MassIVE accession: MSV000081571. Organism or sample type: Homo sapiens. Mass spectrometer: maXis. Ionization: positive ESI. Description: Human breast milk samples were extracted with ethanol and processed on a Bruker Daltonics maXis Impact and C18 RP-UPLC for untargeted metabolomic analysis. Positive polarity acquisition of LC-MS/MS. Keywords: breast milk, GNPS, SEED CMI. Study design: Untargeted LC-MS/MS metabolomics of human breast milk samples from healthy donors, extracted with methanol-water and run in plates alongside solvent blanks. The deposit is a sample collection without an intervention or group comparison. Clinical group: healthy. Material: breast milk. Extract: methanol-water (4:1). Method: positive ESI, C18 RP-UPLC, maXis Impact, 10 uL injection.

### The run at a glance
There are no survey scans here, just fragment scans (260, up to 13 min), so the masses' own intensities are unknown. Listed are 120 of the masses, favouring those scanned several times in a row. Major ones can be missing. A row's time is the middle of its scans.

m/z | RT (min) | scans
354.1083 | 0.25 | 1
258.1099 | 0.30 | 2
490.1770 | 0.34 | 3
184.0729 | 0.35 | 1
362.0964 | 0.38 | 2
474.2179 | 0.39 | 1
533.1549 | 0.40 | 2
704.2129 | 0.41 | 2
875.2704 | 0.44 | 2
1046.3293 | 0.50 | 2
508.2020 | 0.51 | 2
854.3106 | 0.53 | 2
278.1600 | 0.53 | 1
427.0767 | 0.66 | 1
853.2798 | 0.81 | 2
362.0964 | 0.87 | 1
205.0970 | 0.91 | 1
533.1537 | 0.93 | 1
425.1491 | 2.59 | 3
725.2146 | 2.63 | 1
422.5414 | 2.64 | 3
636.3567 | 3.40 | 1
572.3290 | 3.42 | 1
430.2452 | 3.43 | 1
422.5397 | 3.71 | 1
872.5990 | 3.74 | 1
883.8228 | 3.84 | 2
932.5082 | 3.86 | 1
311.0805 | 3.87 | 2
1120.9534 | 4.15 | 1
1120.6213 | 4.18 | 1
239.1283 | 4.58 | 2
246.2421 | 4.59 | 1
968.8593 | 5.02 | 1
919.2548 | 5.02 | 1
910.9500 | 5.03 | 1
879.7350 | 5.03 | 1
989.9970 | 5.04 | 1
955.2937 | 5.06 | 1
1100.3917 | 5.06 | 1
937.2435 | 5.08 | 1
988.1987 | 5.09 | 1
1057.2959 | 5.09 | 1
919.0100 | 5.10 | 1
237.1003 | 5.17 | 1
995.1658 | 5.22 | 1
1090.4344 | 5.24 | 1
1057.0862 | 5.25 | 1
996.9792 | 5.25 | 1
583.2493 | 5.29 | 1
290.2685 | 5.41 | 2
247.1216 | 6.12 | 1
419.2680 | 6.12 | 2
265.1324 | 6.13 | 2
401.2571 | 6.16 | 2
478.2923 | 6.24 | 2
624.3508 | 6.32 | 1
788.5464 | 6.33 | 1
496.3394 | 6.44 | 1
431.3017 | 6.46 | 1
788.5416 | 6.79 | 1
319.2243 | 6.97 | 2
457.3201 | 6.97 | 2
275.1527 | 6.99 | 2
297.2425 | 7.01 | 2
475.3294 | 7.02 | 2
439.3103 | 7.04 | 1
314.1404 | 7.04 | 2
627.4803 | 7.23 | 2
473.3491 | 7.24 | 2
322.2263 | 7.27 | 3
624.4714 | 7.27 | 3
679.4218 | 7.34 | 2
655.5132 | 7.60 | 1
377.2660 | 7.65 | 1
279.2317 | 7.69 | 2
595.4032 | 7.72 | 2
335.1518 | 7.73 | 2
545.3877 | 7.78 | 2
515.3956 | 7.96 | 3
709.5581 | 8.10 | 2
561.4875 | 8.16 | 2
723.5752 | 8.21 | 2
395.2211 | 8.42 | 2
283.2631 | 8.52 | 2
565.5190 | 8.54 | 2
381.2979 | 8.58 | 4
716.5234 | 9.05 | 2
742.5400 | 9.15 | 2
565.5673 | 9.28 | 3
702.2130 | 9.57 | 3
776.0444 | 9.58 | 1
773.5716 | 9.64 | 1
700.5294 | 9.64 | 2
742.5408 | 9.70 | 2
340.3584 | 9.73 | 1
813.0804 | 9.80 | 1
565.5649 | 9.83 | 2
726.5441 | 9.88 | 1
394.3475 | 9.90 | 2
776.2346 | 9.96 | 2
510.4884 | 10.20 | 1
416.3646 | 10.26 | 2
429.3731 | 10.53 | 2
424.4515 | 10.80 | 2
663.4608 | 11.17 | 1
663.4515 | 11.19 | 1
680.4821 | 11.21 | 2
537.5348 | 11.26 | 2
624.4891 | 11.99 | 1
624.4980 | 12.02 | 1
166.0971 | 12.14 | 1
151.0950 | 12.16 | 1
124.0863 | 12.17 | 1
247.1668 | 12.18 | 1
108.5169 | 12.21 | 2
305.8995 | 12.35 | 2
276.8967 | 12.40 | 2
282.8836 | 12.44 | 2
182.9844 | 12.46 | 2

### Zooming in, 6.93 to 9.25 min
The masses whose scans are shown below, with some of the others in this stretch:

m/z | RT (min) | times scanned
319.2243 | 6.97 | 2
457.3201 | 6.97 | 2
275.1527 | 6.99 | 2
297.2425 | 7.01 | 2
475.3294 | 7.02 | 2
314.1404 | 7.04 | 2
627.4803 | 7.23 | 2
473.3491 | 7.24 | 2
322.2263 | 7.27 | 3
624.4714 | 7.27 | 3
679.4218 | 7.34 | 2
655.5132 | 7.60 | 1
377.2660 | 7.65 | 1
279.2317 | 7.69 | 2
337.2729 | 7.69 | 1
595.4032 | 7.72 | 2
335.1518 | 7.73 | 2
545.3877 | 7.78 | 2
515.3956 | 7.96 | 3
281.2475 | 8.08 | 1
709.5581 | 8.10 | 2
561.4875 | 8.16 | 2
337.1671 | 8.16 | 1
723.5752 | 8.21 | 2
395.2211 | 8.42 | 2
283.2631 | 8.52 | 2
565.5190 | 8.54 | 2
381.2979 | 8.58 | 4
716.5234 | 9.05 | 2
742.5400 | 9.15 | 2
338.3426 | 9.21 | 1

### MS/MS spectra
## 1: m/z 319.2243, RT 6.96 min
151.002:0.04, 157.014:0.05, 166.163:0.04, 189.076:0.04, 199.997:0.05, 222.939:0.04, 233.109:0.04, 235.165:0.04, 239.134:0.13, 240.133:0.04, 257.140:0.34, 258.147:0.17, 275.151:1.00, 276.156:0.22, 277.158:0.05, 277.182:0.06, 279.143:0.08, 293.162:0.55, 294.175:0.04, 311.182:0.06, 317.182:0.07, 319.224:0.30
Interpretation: Tentative composition C18H32NaO3+. This ion alone may not settle the call. Much of the strong signal is not assigned to this ion.

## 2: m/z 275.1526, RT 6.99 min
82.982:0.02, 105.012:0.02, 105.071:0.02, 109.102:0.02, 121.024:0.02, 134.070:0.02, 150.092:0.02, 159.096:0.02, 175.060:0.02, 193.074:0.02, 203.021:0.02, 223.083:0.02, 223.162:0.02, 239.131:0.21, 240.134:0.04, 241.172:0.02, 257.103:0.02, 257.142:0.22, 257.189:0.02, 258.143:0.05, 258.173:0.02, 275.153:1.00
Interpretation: Precursor loses H2O to 257.142, 2 H2O to 239.131. Low-mass fragments fit 150.092 C9H12NO+.

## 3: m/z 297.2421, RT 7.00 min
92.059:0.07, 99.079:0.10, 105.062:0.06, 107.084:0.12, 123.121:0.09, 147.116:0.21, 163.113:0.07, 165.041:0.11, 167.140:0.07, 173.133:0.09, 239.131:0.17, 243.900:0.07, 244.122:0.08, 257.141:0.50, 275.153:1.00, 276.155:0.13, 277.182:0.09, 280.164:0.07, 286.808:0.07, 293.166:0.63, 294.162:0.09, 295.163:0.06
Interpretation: Tentative composition C18H33O3+. Much of the strong signal is not assigned to this ion.

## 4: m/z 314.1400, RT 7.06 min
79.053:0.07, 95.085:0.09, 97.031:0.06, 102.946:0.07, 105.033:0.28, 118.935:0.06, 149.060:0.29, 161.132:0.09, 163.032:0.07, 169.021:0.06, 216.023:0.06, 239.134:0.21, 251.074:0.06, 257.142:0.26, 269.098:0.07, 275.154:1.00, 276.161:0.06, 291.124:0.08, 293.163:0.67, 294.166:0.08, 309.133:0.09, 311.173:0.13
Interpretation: Tentative composition C18H20NO4+. A better scan would help confirm this. Much of the strong signal is not assigned to this ion.

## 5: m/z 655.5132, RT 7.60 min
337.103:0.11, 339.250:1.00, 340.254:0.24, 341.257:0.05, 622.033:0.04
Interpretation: Tentative composition C36H72NaO8+.
Peak formulas, by exact mass:
- 339.250 = C18H36NaO4+

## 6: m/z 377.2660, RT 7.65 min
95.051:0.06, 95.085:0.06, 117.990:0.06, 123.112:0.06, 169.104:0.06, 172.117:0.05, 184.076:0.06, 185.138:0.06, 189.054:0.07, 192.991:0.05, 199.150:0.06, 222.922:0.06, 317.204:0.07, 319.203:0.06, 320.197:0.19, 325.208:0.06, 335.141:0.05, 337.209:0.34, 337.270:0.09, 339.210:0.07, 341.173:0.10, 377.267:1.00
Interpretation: Tentative composition C21H38NaO4+. This ion alone may not settle the call.

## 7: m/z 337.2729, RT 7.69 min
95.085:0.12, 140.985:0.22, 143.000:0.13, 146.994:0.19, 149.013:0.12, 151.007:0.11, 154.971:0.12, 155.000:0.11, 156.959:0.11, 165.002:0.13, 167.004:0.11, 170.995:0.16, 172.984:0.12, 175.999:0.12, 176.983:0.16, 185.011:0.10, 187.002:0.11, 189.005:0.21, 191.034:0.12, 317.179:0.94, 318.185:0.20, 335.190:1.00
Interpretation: Tentative composition C21H37O3+. A better scan would help confirm this. Much of the strong signal is not assigned to this ion.

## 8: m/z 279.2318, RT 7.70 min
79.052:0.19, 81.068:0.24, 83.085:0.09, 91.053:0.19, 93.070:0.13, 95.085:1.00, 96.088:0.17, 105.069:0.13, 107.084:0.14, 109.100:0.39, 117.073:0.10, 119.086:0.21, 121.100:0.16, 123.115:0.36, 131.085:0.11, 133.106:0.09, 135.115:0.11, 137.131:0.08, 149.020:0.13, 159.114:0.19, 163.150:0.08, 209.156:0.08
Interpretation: Composition C18H31O2+; not identified further. A better scan would help confirm this.

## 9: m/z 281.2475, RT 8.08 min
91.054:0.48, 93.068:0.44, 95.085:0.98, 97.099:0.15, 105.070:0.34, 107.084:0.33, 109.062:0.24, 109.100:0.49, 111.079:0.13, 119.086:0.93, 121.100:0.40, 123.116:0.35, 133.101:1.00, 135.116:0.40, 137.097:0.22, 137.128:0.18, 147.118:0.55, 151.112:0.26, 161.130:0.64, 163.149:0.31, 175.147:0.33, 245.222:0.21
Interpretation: Composition C18H33O2+; not identified further. A better scan would help confirm this.
Peak formulas, by exact mass:
- 91.054 = C7H7+
- 95.085 = C7H11+
- 105.070 = C8H9+
- 109.100 = C8H13+
- 119.086 = C9H11+
- 123.116 = C9H15+
- 133.101 = C10H13+
- 135.116 = C10H15+
- 147.118 = C11H15+
- 151.112 = C10H15O+
- 163.149 = C12H19+

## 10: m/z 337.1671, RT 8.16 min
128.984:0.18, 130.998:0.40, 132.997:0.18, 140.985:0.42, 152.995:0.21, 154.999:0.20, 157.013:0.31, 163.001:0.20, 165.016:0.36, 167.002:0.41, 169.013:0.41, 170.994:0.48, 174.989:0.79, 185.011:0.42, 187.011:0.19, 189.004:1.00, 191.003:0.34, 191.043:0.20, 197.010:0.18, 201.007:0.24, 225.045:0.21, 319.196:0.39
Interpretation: Reads as metal adduct ion.

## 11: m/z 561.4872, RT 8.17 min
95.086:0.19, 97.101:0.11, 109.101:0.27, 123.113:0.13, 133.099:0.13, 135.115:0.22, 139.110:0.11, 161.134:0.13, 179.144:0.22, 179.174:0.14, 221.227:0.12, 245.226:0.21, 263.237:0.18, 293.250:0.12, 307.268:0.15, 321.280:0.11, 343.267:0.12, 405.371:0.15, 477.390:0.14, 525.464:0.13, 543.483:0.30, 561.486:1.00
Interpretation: Tentative composition C36H65O4+.

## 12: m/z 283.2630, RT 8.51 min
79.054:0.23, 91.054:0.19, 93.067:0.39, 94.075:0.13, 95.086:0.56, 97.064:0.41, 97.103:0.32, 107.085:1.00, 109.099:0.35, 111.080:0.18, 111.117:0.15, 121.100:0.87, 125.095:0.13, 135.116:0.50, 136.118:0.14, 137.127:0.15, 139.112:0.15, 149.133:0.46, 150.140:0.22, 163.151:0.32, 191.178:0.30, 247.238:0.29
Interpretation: Composition C18H35O2+; not identified further. A better scan would help confirm this.
Peak formulas, by exact mass:
- 79.054 = C6H7+
- 91.054 = C7H7+
- 95.086 = C7H11+
- 97.064 = C6H9O+
- 107.085 = C8H11+
- 111.080 = C7H11O+
- 111.117 = C8H15+
- 135.116 = C10H15+
- 139.112 = C9H15O+
- 149.133 = C11H17+

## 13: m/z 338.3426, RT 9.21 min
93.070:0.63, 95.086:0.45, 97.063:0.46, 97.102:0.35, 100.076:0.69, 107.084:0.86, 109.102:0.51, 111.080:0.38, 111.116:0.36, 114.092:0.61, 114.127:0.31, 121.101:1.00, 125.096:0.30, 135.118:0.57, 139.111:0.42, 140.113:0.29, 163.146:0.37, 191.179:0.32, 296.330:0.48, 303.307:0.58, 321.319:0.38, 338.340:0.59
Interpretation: Ion C22H44NO+, likely [M+H]+ of C22H43NO; structure open. Class: Fatty Acyls.
Peak formulas, by exact mass:
- 93.070 = C7H9+
- 95.086 = C7H11+
- 97.102 = C7H13+
- 100.076 = C5H10NO+
- 109.102 = C8H13+
- 111.080 = C7H11O+
- 114.092 = C6H12NO+
- 114.127 = C7H16N+
- 121.101 = C9H13+
- 125.096 = C8H13O+
- 139.111 = C9H15O+
- 296.330 = C20H42N+ loss of C2H2O
- 338.340 = C22H44NO+ (precursor)

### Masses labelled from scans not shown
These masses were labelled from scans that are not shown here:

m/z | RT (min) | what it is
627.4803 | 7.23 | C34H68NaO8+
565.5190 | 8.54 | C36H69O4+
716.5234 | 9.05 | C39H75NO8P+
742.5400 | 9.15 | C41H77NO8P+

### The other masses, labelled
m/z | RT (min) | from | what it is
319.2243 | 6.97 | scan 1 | tentatively C18H32NaO3+ (the spectrum may be mixed)
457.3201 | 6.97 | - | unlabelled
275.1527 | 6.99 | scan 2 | unlabelled
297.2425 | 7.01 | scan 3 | tentatively C18H33O3+ (the spectrum may be mixed)
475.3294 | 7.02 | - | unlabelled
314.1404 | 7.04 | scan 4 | tentatively C18H20NO4+ (the spectrum may be mixed)
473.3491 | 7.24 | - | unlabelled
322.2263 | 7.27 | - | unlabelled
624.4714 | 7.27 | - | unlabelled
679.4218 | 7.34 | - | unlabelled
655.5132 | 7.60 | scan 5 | tentatively C36H72NaO8+
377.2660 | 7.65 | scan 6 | tentatively C21H38NaO4+
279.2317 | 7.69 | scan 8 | probably C18H31O2+
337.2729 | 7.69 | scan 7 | tentatively C21H37O3+ (the spectrum may be mixed)
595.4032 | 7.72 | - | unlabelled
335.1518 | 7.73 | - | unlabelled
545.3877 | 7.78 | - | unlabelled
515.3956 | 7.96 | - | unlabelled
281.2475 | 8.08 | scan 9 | probably C18H33O2+
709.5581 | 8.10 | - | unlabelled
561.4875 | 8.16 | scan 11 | tentatively C36H65O4+
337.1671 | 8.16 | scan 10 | probably a metal adduct ion
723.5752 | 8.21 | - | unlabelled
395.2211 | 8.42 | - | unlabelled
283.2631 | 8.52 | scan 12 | probably C18H35O2+
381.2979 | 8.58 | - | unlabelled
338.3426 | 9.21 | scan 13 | probably C22H43NO [M+H]+